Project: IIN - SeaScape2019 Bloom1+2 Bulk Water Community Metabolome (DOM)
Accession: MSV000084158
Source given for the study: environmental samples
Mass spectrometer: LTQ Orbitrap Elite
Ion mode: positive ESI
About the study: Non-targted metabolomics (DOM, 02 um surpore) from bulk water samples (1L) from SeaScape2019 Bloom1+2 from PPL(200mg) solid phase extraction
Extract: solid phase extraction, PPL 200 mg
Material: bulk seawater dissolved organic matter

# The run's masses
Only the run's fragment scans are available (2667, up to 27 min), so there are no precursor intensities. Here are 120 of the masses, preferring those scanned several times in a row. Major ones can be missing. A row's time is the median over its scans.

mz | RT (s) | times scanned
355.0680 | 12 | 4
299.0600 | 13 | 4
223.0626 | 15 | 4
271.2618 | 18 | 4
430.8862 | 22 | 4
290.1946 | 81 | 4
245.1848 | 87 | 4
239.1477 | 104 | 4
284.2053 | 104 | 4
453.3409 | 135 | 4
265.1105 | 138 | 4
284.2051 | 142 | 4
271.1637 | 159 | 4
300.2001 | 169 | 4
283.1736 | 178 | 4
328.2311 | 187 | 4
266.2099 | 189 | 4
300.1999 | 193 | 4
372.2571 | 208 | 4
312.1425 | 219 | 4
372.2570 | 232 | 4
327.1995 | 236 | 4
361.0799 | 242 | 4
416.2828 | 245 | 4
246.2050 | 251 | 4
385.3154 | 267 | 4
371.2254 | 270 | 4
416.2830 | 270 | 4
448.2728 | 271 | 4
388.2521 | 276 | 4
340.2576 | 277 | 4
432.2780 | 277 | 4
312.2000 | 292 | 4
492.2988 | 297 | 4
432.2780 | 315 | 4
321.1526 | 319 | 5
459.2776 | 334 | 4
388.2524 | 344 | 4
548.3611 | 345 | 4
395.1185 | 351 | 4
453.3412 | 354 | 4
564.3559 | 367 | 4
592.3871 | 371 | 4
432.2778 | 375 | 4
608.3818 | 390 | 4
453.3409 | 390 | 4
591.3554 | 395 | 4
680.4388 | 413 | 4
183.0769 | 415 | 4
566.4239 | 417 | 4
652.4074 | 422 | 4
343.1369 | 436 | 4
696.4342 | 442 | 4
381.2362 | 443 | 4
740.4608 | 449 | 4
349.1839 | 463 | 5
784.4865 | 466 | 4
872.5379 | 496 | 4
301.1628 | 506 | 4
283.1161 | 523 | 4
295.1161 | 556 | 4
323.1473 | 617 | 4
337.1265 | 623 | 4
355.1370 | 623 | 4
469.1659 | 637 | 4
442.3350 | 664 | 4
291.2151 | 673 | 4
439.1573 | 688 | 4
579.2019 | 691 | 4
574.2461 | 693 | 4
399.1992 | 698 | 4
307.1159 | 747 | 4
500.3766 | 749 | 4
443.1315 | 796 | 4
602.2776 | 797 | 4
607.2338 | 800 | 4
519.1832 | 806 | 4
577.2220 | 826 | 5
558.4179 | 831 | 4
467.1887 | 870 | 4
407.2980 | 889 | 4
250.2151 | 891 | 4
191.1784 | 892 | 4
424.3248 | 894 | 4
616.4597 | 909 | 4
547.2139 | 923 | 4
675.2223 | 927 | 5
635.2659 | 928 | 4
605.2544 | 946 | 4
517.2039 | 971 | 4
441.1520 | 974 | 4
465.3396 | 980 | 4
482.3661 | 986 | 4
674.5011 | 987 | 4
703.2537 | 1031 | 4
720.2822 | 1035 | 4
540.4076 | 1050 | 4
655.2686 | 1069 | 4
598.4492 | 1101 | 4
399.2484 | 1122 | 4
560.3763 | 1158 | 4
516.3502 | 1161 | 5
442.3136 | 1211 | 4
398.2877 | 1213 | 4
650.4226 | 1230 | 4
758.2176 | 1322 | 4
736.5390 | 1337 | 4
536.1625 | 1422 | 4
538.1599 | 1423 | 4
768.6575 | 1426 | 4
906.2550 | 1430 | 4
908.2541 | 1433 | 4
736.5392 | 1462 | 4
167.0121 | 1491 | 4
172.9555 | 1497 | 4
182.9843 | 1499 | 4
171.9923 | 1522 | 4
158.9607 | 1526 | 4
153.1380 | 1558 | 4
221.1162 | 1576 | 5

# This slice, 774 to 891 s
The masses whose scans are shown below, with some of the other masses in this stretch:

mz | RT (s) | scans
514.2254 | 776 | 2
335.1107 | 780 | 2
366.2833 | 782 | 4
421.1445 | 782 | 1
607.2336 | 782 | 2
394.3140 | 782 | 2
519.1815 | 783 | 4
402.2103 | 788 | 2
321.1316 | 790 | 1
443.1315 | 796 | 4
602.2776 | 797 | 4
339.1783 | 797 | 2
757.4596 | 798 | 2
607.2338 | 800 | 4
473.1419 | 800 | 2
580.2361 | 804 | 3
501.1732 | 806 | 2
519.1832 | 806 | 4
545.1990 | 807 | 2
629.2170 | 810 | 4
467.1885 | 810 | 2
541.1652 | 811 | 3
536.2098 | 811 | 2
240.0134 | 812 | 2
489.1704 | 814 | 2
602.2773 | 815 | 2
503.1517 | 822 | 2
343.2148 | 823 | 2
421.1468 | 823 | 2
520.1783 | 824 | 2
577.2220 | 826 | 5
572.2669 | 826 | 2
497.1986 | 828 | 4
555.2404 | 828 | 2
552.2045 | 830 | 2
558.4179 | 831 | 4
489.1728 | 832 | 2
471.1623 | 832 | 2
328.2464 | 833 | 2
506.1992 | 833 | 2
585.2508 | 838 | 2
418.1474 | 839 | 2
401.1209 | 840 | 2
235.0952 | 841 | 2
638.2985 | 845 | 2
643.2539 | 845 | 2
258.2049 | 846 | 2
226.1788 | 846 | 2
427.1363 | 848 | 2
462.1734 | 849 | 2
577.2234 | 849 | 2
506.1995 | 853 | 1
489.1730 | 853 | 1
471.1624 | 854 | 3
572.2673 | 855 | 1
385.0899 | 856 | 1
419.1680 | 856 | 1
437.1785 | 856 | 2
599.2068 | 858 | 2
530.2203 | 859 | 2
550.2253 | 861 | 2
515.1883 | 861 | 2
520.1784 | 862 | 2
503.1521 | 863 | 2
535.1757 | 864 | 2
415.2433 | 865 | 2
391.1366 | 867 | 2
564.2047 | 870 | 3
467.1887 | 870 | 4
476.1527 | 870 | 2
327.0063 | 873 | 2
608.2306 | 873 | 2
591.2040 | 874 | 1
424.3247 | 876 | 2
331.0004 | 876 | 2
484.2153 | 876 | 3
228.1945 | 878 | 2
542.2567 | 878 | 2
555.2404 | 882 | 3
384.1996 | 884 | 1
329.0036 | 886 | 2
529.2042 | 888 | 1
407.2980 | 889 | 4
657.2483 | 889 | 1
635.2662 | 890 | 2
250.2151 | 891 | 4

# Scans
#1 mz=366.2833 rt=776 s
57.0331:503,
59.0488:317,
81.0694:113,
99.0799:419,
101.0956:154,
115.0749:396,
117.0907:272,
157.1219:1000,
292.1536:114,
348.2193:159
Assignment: Likely formula C18H36O6 ([M+NH4]+, ion C18H40NO6+).
Peak assignments:
  57.0331: C3H5O+
  59.0488: C3H7O+
  81.0694: C6H9+
  99.0799: C6H11O+
  101.0956: C6H13O+
  115.0749: C6H11O2+
  117.0907: C6H13O2+
  157.1219: C9H17O2+
Ranked candidates for C18H36O6 [M+NH4]+:
  C=CCOCC(C)OCC(C)OCC(C)OCC(C)OCC(C)O, p=0.38
  C=CCOC(C)COC(C)COC(C)COC(C)COC(C)CO, p=0.17
  CC1COC(C)COC(C)COC(C)COC(C)COC(C)CO1, p=0.16
  none of these, p=0.29

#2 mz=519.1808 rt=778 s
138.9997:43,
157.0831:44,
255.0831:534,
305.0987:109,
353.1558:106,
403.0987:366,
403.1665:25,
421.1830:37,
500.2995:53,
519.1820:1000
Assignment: Likely formula C24H32O11 ([M+Na]+, ion C24H32NaO11+). Class: Carboxylic acids and derivatives.
Peak assignments:
  138.9997: C4H4NaO4+
  157.0831: C6H14NaO3+
  255.0831: C10H16NaO6+
  305.0987: C14H18NaO6+
  353.1558: C16H26NaO7+
  403.0987: C18H20NaO9+
  519.1820: C24H32NaO11+ precursor

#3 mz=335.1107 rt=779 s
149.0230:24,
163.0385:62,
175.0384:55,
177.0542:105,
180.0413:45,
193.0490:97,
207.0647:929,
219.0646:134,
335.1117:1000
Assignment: The ion is C17H19O7+.
Peak assignments:
  163.0385: C9H7O3+
  175.0384: C10H7O3+
  177.0542: C10H9O3+
  193.0490: C10H9O4+
  207.0647: C11H11O4+
  219.0646: C12H11O4+
  335.1117: C17H19O7+ precursor

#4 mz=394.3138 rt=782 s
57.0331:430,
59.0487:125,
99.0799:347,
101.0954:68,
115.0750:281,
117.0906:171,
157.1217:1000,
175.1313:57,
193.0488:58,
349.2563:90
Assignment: Likely formula C20H40O6 ([M+NH4]+, ion C20H44NO6+). Class: Organooxygen compounds.
Peak assignments:
  57.0331: C3H5O+
  59.0487: C3H7O+
  99.0799: C6H11O+
  101.0954: C6H13O+
  115.0750: C6H11O2+
  117.0906: C6H13O2+
  157.1217: C9H17O2+
  349.2563: C18H37O6+
Ranked candidates for C20H40O6 [M+NH4]+:
  C=CCOCC(C)OCC(C)OCC(C)OCC(C)OCC(C)OCC (in silico), p=0.08
  C=CCOC(C)COC(C)COC(C)COC(C)COC(C)COCC (in silico), p=0.04
  none of these, p=0.88

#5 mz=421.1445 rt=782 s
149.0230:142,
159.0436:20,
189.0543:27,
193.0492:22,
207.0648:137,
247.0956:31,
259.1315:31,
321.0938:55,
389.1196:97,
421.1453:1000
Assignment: Losses from the precursor: CH4O to 389.1196. Tentative formulas, best first: C19H26NaO9+ 0.37; C25H25O4S+ 0.18.

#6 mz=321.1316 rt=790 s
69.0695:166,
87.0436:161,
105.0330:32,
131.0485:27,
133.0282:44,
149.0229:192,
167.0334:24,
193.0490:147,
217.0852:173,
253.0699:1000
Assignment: Likely formula C17H20O6 ([M+H]+, ion C17H21O6+).
Peak assignments:
  69.0695: C5H9+
  87.0436: C4H7O2+
  133.0282: C8H5O2+
  149.0229: C8H5O3+
  193.0490: C10H9O4+
  217.0852: C13H13O3+
  253.0699: C12H13O6+

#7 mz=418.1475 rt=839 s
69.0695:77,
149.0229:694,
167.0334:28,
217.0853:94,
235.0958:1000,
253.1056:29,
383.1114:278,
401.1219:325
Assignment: Likely formula C21H20O8 ([M+NH4]+, ion C21H24NO8+).
Peak assignments:
  69.0695: C5H9+
  149.0229: C8H5O3+
  217.0853: C13H13O3+
  235.0958: C13H15O4+
  383.1114: C21H19O7+
  401.1219: C21H21O8+
Ranked candidates for C21H20O8 [M+NH4]+:
  CC(C)(COC(=O)c1ccc(C(=O)O)cc1)COC(=O)c1ccc(C(=O)O)cc1, p=0.17
  CC(C)(COC(=O)c1ccccc1C(=O)O)COC(=O)c1ccccc1C(=O)O, p=0.07
  CC(C)(COC(=O)c1cccc(C(=O)O)c1)COC(=O)c1cccc(C(=O)O)c1, p=0.07
  4-[5-(4-carboxybenzoyl)oxypentoxycarbonyl]benzoic acid, O=C(O)c1ccc(C(=O)OCCCCCOC(=O)c2ccc(C(=O)O)cc2)cc1, p=0.04
  none of these, p=0.65

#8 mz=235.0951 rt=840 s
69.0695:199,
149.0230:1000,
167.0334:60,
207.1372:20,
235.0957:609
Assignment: The ion is C13H15O4+.
Peak assignments:
  69.0695: C5H9+
  149.0230: C8H5O3+
  167.0334: C8H7O4+
  235.0957: C13H15O4+ precursor
Ranked candidates for C13H14O4 [M+H]+:
  O=C1OCCCCCOC(=O)c2ccccc21, p=0.09
  4,4-dimethyl-3,5-dihydro-2,6-benzodioxonine-1,7-dione, CC1(C)COC(=O)c2ccccc2C(=O)OC1, p=0.05
  CC1(C)COC(=O)c2cccc(c2)C(=O)OC1, p=0.04
  none of these, p=0.82

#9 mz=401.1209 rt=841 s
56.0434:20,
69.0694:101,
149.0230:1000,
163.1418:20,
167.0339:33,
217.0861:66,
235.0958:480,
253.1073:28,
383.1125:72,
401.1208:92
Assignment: Appears at about the same time as scan 7, and together they fit one molecule, C21H20O8, as [M+NH4]+ there and [M+H]+ here. Tentatively CC(C)(COC(=O)c1ccc(C(=O)O)cc1)COC(=O)c1ccc(C(=O)O)cc1 or a related isomer (C21H20O8, [M+H]+).
Peak assignments:
  69.0694: C5H9+
  149.0230: C8H5O3+
  217.0861: C13H13O3+
  235.0958: C13H15O4+
  383.1125: C21H19O7+
  401.1208: C21H21O8+ precursor
Ranked candidates for C21H20O8 [M+H]+:
  CC(C)(COC(=O)c1ccc(C(=O)O)cc1)COC(=O)c1ccc(C(=O)O)cc1, p=0.20
  CC(C)(COC(=O)c1ccccc1C(=O)O)COC(=O)c1ccccc1C(=O)O, p=0.12
  CC(C)(COC(=O)c1cccc(C(=O)O)c1)COC(=O)c1cccc(C(=O)O)c1, p=0.09
  4-[5-(4-carboxybenzoyl)oxypentoxycarbonyl]benzoic acid, O=C(O)c1ccc(C(=O)OCCCCCOC(=O)c2ccc(C(=O)O)cc2)cc1, p=0.05
  none of these, p=0.54

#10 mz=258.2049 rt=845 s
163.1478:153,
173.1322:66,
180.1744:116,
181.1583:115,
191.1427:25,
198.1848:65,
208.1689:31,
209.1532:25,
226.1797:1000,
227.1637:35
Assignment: Likely formula C14H27NO3 ([M+H]+, ion C14H28NO3+). Class: Fatty Acyls.
Peak assignments:
  163.1478: C12H19+
  173.1322: C13H17+
  180.1744: C12H22N+
  181.1583: C12H21O+
  198.1848: C12H24NO+
  226.1797: C13H24NO2+
Ranked candidates for C14H27NO3 [M+H]+:
  COC(=O)CCCCCCCCCCCC(N)=O (in silico), p=0.09
  14-amino-14-oxotetradecanoic acid, NC(=O)CCCCCCCCCCCCC(=O)O (in silico), p=0.03
  none of these, p=0.88

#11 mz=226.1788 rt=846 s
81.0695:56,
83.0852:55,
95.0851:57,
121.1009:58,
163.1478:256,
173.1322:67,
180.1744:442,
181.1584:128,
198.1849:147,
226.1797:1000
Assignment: The ion is C13H24NO2+.
Peak assignments:
  81.0695: C6H9+
  83.0852: C6H11+
  95.0851: C7H11+
  121.1009: C9H13+
  163.1478: C12H19+
  173.1322: C13H17+
  180.1744: C12H22N+
  181.1584: C12H21O+
  198.1849: C12H24NO+
  226.1797: C13H24NO2+ precursor

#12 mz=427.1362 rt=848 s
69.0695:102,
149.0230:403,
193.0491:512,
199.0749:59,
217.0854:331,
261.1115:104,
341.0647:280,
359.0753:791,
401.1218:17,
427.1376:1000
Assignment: Tentative composition C23H23O8+.
Peak assignments:
  69.0695: C5H9+
  149.0230: C8H5O3+
  193.0491: C10H9O4+
  199.0749: C13H11O2+
  217.0854: C13H13O3+
  261.1115: C15H17O4+
  341.0647: C18H13O7+
  359.0753: C18H15O8+
  427.1376: C23H23O8+ precursor

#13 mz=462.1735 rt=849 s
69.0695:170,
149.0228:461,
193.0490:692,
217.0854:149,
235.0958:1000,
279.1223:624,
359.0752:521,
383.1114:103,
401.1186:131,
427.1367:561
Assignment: Likely formula C23H24O9 ([M+NH4]+, ion C23H28NO9+).
Peak assignments:
  69.0695: C5H9+
  149.0228: C8H5O3+
  193.0490: C10H9O4+
  217.0854: C13H13O3+
  235.0958: C13H15O4+
  279.1223: C15H19O5+
  359.0752: C18H15O8+
  383.1114: C21H19O7+
  427.1367: C23H23O8+

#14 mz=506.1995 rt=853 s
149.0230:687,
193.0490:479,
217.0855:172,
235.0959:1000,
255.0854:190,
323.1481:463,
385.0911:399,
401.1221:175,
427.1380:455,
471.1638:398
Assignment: Likely formula C25H28O10 ([M+NH4]+, ion C25H32NO10+).
Peak assignments:
  149.0230: C8H5O3+
  193.0490: C10H9O4+
  217.0855: C13H13O3+
  235.0959: C13H15O4+
  255.0854: C12H15O6+
  323.1481: C17H23O6+
  401.1221: C21H21O8+
  427.1380: C23H23O8+
  471.1638: C25H27O9+

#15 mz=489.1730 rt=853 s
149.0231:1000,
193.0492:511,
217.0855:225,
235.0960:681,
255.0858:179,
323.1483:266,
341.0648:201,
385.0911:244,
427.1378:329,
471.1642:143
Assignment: Appears at about the same time as scan 14, and together they fit one molecule, C25H28O10, as [M+NH4]+ there and [M+H]+ here. The ion is then C25H29O10+.
Peak assignments:
  149.0231: C8H5O3+
  193.0492: C10H9O4+
  217.0855: C13H13O3+
  235.0960: C13H15O4+
  255.0858: C12H15O6+
  323.1483: C17H23O6+
  341.0648: C18H13O7+
  385.0911: C20H17O8+
  427.1378: C23H23O8+
  471.1642: C25H27O9+

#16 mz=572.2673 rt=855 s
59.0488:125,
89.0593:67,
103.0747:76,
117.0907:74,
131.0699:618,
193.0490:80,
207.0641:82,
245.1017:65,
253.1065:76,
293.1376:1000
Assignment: Likely formula C27H38O12 ([M+NH4]+, ion C27H42NO12+).
Peak assignments:
  59.0488: C3H7O+
  89.0593: C4H9O2+
  103.0747: C5H11O2+
  117.0907: C6H13O2+
  131.0699: C6H11O3+
  193.0490: C10H9O4+
  207.0641: C11H11O4+
  245.1017: C11H17O6+
  253.1065: C13H17O5+
  293.1376: C16H21O5+

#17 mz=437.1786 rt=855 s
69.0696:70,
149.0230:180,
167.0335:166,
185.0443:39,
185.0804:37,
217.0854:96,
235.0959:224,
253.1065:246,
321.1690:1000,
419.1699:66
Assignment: Tentative composition C22H29O9+.
Peak assignments:
  69.0696: C5H9+
  149.0230: C8H5O3+
  167.0335: C8H7O4+
  217.0854: C13H13O3+
  235.0959: C13H15O4+
  253.1065: C13H17O5+
  321.1690: C18H25O5+
  419.1699: C22H27O8+

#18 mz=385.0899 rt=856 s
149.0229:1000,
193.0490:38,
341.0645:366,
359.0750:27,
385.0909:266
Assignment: The ion is C20H17O8+.
Peak assignments:
  149.0229: C8H5O3+
  341.0645: C18H13O7+
  385.0909: C20H17O8+ precursor

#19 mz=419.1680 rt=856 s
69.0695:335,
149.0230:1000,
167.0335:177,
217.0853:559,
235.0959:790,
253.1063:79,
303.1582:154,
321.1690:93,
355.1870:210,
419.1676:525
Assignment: Tentative composition C22H27O8+.
Peak assignments:
  69.0695: C5H9+
  149.0230: C8H5O3+
  167.0335: C8H7O4+
  217.0853: C13H13O3+
  235.0959: C13H15O4+
  253.1063: C13H17O5+
  303.1582: C18H23O4+
  321.1690: C18H25O5+
  419.1676: C22H27O8+ precursor

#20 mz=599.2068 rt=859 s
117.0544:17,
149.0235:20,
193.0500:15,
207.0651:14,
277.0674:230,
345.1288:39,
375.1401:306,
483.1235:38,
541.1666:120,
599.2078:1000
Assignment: Elutes with scan 16, and the two masses fit one molecule, C27H38O12, as [M+NH4]+ there and [M+2Na-H]+ here. Without that clue: Likely formula C29H36O12 ([M+Na]+, ion C29H36NaO12+).
Peak assignments:
  117.0544: C5H9O3+
  149.0235: C8H5O3+
  207.0651: C11H11O4+
  277.0674: C12H14NaO6+
  345.1288: C17H22NaO6+
  375.1401: C18H24NaO7+
  483.1235: C23H24NaO10+
  541.1666: C26H30NaO11+
  599.2078: C29H36NaO12+ precursor

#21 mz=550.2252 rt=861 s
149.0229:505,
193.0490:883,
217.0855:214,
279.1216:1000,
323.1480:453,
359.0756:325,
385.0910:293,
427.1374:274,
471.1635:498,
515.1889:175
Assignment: Likely formula C27H32O11 ([M+NH4]+, ion C27H36NO11+).
Peak assignments:
  149.0229: C8H5O3+
  193.0490: C10H9O4+
  217.0855: C13H13O3+
  279.1216: C15H19O5+
  323.1480: C17H23O6+
  359.0756: C18H15O8+
  471.1635: C25H27O9+
  515.1889: C27H31O10+

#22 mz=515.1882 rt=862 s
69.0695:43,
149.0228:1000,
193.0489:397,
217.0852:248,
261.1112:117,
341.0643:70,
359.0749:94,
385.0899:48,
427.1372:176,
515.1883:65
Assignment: Appears at about the same time as scan 21, and the two masses fit one molecule, C27H32O11, as [M+NH4]+ there and [M+H-H2O]+ here. That would make the ion C27H31O10+.
Peak assignments:
  69.0695: C5H9+
  149.0228: C8H5O3+
  193.0489: C10H9O4+
  217.0852: C13H13O3+
  261.1112: C15H17O4+
  341.0643: C18H13O7+
  359.0749: C18H15O8+
  385.0899: C20H17O8+
  427.1372: C23H23O8+
  515.1883: C27H31O10+ precursor

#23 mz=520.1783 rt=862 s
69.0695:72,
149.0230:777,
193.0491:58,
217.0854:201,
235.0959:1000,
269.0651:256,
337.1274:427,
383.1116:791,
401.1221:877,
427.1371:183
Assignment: Likely formula C25H26O11 ([M+NH4]+, ion C25H30NO11+).
Peak assignments:
  69.0695: C5H9+
  149.0230: C8H5O3+
  193.0491: C10H9O4+
  217.0854: C13H13O3+
  235.0959: C13H15O4+
  269.0651: C12H13O7+
  337.1274: C17H21O7+
  383.1116: C21H19O7+
  401.1221: C21H21O8+
  427.1371: C23H23O8+

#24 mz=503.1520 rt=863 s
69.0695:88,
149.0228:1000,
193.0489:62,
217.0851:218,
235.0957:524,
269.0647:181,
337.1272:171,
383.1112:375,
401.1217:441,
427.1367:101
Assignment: Elutes with scan 23, and the two masses fit one molecule, C25H26O11, as [M+NH4]+ there and [M+H]+ here. That would make the ion C25H27O11+.
Peak assignments:
  69.0695: C5H9+
  149.0228: C8H5O3+
  193.0489: C10H9O4+
  217.0851: C13H13O3+
  235.0957: C13H15O4+
  269.0647: C12H13O7+
  337.1272: C17H21O7+
  383.1112: C21H19O7+
  401.1217: C21H21O8+
  427.1367: C23H23O8+

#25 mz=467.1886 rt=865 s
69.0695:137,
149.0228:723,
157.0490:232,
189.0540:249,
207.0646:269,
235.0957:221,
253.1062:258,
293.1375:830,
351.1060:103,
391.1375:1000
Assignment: The ion is C23H31O10+.
Peak assignments:
  69.0695: C5H9+
  149.0228: C8H5O3+
  157.0490: C7H9O4+
  189.0540: C11H9O3+
  207.0646: C11H11O4+
  235.0957: C13H15O4+
  253.1062: C13H17O5+
  293.1375: C16H21O5+
  351.1060: C17H19O8+
  391.1375: C20H23O8+

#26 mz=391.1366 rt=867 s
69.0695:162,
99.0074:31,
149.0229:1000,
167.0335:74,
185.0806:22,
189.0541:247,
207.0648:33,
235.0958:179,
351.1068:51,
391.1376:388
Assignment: The ion is C20H23O8+.
Peak assignments:
  69.0695: C5H9+
  149.0229: C8H5O3+
  167.0335: C8H7O4+
  189.0541: C11H9O3+
  235.0958: C13H15O4+
  351.1068: C17H19O8+
  391.1376: C20H23O8+ precursor

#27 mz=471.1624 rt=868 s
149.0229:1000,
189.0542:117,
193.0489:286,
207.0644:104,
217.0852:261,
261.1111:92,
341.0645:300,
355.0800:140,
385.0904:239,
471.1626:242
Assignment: This mass peaks at the same time as that of scan 14, and together they fit one molecule, C25H28O10, as [M+NH4]+ there and [M+H-H2O]+ here. The ion is then C25H27O9+.
Peak assignments:
  149.0229: C8H5O3+
  189.0542: C11H9O3+
  193.0489: C10H9O4+
  207.0644: C11H11O4+
  217.0852: C13H13O3+
  261.1111: C15H17O4+
  341.0645: C18H13O7+
  355.0800: C19H15O7+
  385.0904: C20H17O8+
  471.1626: C25H27O9+ precursor

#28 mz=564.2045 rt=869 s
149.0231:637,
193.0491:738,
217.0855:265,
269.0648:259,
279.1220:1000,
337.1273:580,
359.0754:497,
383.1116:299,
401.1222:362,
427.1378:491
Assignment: Likely formula C27H30O12 ([M+NH4]+, ion C27H34NO12+).
Peak assignments:
  149.0231: C8H5O3+
  193.0491: C10H9O4+
  217.0855: C13H13O3+
  269.0648: C12H13O7+
  279.1220: C15H19O5+
  337.1273: C17H21O7+
  359.0754: C18H15O8+
  383.1116: C21H19O7+
  401.1222: C21H21O8+
  427.1378: C23H23O8+

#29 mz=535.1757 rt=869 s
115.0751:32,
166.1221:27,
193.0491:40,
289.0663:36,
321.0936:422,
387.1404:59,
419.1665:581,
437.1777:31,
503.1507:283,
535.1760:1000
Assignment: Likely formula C24H32O12 ([M+Na]+, ion C24H32NaO12+).
Peak assignments:
  115.0751: C6H11O2+
  193.0491: C10H9O4+
  321.0936: C14H18NaO7+
  387.1404: C19H24NaO7+
  419.1665: C20H28NaO8+
  437.1777: C20H30NaO9+
  503.1507: C23H28NaO11+
  535.1760: C24H32NaO12+ precursor

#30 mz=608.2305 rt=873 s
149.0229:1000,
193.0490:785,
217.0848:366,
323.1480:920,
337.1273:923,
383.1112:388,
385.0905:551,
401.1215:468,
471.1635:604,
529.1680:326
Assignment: Likely formula C29H34O13 ([M+NH4]+, ion C29H38NO13+).
Peak assignments:
  149.0229: C8H5O3+
  193.0490: C10H9O4+
  217.0848: C13H13O3+
  323.1480: C17H23O6+
  337.1273: C17H21O7+
  383.1112: C21H19O7+
  385.0905: C20H17O8+
  401.1215: C21H21O8+
  471.1635: C25H27O9+
  529.1680: C27H29O11+

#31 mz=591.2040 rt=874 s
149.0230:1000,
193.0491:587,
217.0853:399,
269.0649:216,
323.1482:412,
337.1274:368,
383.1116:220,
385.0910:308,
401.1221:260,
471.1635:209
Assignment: Comes out with scan 30, and the two masses fit one molecule, C29H34O13, as [M+NH4]+ there and [M+H]+ here. So this ion is probably C29H35O13+.
Peak assignments:
  149.0230: C8H5O3+
  193.0491: C10H9O4+
  217.0853: C13H13O3+
  269.0649: C12H13O7+
  323.1482: C17H23O6+
  337.1274: C17H21O7+
  383.1116: C21H19O7+
  385.0910: C20H17O8+
  401.1221: C21H21O8+
  471.1635: C25H27O9+

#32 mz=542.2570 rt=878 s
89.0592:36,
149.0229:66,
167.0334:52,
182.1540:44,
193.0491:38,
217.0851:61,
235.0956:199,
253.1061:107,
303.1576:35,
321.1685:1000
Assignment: Likely formula C26H36O11 ([M+NH4]+, ion C26H40NO11+). This ion alone may not settle the call.
Peak assignments:
  149.0229: C8H5O3+
  167.0334: C8H7O4+
  182.1540: C11H20NO+
  217.0851: C13H13O3+
  235.0956: C13H15O4+
  253.1061: C13H17O5+
  321.1685: C18H25O5+

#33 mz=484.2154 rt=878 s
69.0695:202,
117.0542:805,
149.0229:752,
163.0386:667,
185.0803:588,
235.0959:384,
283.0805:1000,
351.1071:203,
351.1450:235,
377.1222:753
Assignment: The ion is C23H34NO10+.
Peak assignments:
  69.0695: C5H9+
  117.0542: C5H9O3+
  149.0229: C8H5O3+
  163.0386: C9H7O3+
  185.0803: C9H13O4+
  235.0959: C13H15O4+
  283.0805: C13H15O7+
  351.1071: C17H19O8+
  351.1450: C21H21NO4+•

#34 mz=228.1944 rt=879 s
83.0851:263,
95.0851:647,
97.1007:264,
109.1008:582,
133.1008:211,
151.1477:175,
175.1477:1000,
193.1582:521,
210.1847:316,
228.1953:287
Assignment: The ion is C13H26NO2+. Class: Fatty Acyls.
Peak assignments:
  83.0851: C6H11+
  95.0851: C7H11+
  97.1007: C7H13+
  109.1008: C8H13+
  133.1008: C10H13+
  151.1477: C11H19+
  175.1477: C13H19+
  193.1582: C13H21O+
  210.1847: C13H24NO+
  228.1953: C13H26NO2+ precursor

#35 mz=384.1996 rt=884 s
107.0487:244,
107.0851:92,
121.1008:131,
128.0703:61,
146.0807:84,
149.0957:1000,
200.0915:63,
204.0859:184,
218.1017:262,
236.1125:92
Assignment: The ion is C19H30NO7+.
Peak assignments:
  107.0487: C7H7O+
  107.0851: C8H11+
  121.1008: C9H13+
  128.0703: C6H10NO2+
  146.0807: C6H12NO3+
  149.0957: C10H13O+
  200.0915: C9H14NO4+
  204.0859: C8H14NO5+
  218.1017: C9H16NO5+
  236.1125: C9H18NO6+

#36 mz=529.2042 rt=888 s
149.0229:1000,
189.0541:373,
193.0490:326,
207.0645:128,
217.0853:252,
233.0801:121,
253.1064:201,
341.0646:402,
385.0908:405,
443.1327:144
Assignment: Tentative composition C28H33O10+.
Peak assignments:
  149.0229: C8H5O3+
  189.0541: C11H9O3+
  193.0490: C10H9O4+
  207.0645: C11H11O4+
  217.0853: C13H13O3+
  233.0801: C13H13O4+
  253.1064: C13H17O5+
  341.0646: C18H13O7+
  385.0908: C20H17O8+
  443.1327: C23H23O9+

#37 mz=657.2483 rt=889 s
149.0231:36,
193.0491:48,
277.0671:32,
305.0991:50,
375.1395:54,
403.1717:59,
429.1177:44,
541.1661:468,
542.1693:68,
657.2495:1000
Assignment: Likely formula C32H42O13 ([M+Na]+, ion C32H42NaO13+).
Peak assignments:
  149.0231: C8H5O3+
  193.0491: C10H9O4+
  277.0671: C12H14NaO6+
  305.0991: C14H18NaO6+
  375.1395: C18H24NaO7+
  403.1717: C20H28NaO7+
  429.1177: C22H21O9+
  541.1661: C26H30NaO11+
  657.2495: C32H42NaO13+ precursor

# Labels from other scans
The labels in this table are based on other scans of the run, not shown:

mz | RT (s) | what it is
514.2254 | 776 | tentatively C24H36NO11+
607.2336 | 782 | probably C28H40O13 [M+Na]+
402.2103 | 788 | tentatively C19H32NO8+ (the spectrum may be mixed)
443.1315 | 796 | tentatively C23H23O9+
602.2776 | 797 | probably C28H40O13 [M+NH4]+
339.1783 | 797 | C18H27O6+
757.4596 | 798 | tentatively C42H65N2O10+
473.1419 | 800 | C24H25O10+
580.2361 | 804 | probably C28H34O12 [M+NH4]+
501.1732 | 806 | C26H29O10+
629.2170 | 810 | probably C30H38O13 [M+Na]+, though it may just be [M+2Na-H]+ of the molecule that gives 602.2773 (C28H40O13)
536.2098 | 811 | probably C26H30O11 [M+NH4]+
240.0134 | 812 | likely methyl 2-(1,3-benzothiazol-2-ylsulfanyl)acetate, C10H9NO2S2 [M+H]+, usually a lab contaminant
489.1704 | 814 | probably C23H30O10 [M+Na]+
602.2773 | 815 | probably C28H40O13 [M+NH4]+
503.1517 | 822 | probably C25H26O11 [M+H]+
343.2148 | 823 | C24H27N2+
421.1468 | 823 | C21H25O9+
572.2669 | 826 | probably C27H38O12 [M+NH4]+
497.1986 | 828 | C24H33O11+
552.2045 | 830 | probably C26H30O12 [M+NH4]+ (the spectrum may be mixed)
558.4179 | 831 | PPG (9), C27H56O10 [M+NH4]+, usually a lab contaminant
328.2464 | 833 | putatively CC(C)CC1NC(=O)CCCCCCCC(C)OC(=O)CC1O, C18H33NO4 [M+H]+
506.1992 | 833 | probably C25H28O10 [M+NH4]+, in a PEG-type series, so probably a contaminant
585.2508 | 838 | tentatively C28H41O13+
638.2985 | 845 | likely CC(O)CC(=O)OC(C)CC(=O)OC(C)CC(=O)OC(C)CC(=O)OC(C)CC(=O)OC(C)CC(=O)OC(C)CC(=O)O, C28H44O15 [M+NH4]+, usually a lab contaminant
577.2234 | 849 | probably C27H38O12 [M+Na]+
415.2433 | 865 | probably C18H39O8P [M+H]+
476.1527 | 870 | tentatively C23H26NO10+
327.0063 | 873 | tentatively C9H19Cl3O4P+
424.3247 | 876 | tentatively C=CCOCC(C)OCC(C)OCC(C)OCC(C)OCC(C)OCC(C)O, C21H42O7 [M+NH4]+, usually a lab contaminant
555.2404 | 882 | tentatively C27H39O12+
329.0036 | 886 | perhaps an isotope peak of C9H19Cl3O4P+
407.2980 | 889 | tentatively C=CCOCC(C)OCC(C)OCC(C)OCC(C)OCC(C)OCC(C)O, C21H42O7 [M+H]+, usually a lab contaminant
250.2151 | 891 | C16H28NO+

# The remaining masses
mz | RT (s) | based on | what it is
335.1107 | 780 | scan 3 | C17H19O7+
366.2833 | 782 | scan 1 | probably C18H36O6 [M+NH4]+
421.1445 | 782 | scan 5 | unassigned
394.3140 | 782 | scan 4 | probably C20H40O6 [M+NH4]+
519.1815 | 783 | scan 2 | probably C24H32O11 [M+Na]+
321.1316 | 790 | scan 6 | probably C17H20O6 [M+H]+
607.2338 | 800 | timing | probably [M+Na]+ of the molecule that gives 602.2776 (C28H40O13)
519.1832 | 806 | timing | probably [M+H]+ of the molecule that gives 536.2098 (C26H30O11)
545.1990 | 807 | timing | probably [M+H-H2O]+ of the molecule that gives 580.2361 (C28H34O12)
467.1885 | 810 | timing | probably [M+H]+ of the molecule that gives 489.1704 (C23H30O10)
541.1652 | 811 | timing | probably [M+Na]+ of the molecule that gives 536.2098 (C26H30O11)
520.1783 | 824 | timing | probably [M+NH4]+ of the molecule that gives 503.1517 (C25H26O11)
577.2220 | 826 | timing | probably [M+Na]+ of the molecule that gives 572.2669 (C27H38O12)
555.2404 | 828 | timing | probably [M+H]+ of the molecule that gives 572.2669 (C27H38O12)
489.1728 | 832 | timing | probably [M+H]+ of the molecule that gives 506.1992 (C25H28O10), in a PEG-type series, so probably a contaminant
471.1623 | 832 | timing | probably [M+H-H2O]+ of the molecule that gives 506.1992 (C25H28O10), in a PEG-type series, so probably a contaminant
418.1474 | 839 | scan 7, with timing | probably [M+NH4]+ of the molecule that gives 401.1209 (C21H20O8)
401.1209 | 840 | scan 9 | tentatively CC(C)(COC(=O)c1ccc(C(=O)O)cc1)COC(=O)c1ccc(C(=O)O)cc1 or an isomer, C21H20O8 [M+H]+
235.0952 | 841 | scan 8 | C13H15O4+
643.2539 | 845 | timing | probably [M+Na]+ of the molecule that gives 638.2985 (C28H44O15), usually a lab contaminant
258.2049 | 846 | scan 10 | probably C14H27NO3 [M+H]+
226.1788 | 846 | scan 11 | C13H24NO2+
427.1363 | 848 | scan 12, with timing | probably [M+H-H2O]+ of the molecule that gives 462.1734 (C23H24O9), in a PEG-type series, so probably a contaminant
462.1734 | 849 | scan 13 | probably C23H24O9 [M+NH4]+, in a PEG-type series, so probably a contaminant
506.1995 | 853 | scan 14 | probably C25H28O10 [M+NH4]+, in a PEG-type series, so probably a contaminant
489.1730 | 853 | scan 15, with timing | probably [M+H]+ of the molecule that gives 506.1995 (C25H28O10), in a PEG-type series, so probably a contaminant
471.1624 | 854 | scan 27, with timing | probably [M+H-H2O]+ of the molecule that gives 506.1995 (C25H28O10), in a PEG-type series, so probably a contaminant
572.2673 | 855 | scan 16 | probably C27H38O12 [M+NH4]+
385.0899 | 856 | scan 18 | C20H17O8+
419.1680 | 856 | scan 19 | tentatively C22H27O8+
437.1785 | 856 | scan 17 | tentatively C22H29O9+
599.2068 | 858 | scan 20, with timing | probably C29H36O12 [M+Na]+, though it may just be [M+2Na-H]+ of the molecule that gives 572.2673 (C27H38O12)
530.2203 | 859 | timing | probably [M+NH4]+ of the molecule that gives 535.1757 (C24H32O12)
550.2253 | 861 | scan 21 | probably C27H32O11 [M+NH4]+, in a PEG-type series, so probably a contaminant
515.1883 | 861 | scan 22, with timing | probably [M+H-H2O]+ of the molecule that gives 550.2253 (C27H32O11), in a PEG-type series, so probably a contaminant
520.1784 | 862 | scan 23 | probably C25H26O11 [M+NH4]+
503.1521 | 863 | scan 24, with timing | probably [M+H]+ of the molecule that gives 520.1784 (C25H26O11)
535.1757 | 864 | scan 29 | probably C24H32O12 [M+Na]+
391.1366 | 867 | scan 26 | C20H23O8+
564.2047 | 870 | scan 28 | probably C27H30O12 [M+NH4]+
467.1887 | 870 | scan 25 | C23H31O10+
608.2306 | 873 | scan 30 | probably C29H34O13 [M+NH4]+
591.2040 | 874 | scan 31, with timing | probably [M+H]+ of the molecule that gives 608.2306 (C29H34O13)
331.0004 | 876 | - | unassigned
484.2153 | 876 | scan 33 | C23H34NO10+
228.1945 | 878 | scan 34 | C13H26NO2+
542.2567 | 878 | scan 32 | probably C26H36O11 [M+NH4]+
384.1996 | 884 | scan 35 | C19H30NO7+
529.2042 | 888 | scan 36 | tentatively C28H33O10+
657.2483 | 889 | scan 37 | probably C32H42O13 [M+Na]+
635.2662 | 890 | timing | probably [M+H]+ of the molecule that gives 657.2483 (C32H42O13)

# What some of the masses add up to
- At 797 s, 2 masses probably come from one molecule, C28H40O13: 602.2776 [M+NH4]+ and 607.2338 [M+Na]+.
- At 804 s, 2 masses probably come from one molecule, C28H34O12: 580.2361 [M+NH4]+ and 545.1990 [M+H-H2O]+.
- At 811 s, 3 masses probably come from one molecule, C26H30O11: 536.2098 [M+NH4]+, 519.1832 [M+H]+ and 541.1652 [M+Na]+.
- At 814 s, 2 masses probably come from one molecule, C23H30O10: 489.1704 [M+Na]+ and 467.1885 [M+H]+.
- At 822 s, 2 masses probably come from one molecule, C25H26O11: 503.1517 [M+H]+ and 520.1783 [M+NH4]+.
- At 826 s, 3 masses probably come from one molecule, C27H38O12: 572.2669 [M+NH4]+, 555.2404 [M+H]+ and 577.2220 [M+Na]+.
- At 833 s, 3 masses probably come from one molecule, C25H28O10, in a PEG-type series, so probably a contaminant: 506.1992 [M+NH4]+, 489.1728 [M+H]+ and 471.1623 [M+H-H2O]+.
- At 840 s, 2 masses probably come from one molecule, tentatively CC(C)(COC(=O)c1ccc(C(=O)O)cc1)COC(=O)c1ccc(C(=O)O)cc1 or an isomer (C21H20O8): 401.1209 [M+H]+ and 418.1474 [M+NH4]+.
- At 845 s, 2 masses probably come from one molecule, likely CC(O)CC(=O)OC(C)CC(=O)OC(C)CC(=O)OC(C)CC(=O)OC(C)CC(=O)OC(C)CC(=O)OC(C)CC(=O)O (C28H44O15), usually a lab contaminant: 638.2985 [M+NH4]+ and 643.2539 [M+Na]+.
- At 849 s, 2 masses probably come from one molecule, C23H24O9, in a PEG-type series, so probably a contaminant: 462.1734 [M+NH4]+ and 427.1363 [M+H-H2O]+.
- At 853 s, 3 masses probably come from one molecule, C25H28O10, in a PEG-type series, so probably a contaminant: 506.1995 [M+NH4]+, 489.1730 [M+H]+ and 471.1624 [M+H-H2O]+.
- At 861 s, 2 masses probably come from one molecule, C27H32O11, in a PEG-type series, so probably a contaminant: 550.2253 [M+NH4]+ and 515.1883 [M+H-H2O]+.
- At 862 s, 2 masses probably come from one molecule, C25H26O11: 520.1784 [M+NH4]+ and 503.1521 [M+H]+.
- At 864 s, 2 masses probably come from one molecule, C24H32O12: 535.1757 [M+Na]+ and 530.2203 [M+NH4]+.
- At 873 s, 2 masses probably come from one molecule, C29H34O13: 608.2306 [M+NH4]+ and 591.2040 [M+H]+.
- At 889 s, 2 masses probably come from one molecule, C32H42O13: 657.2483 [M+Na]+ and 635.2662 [M+H]+.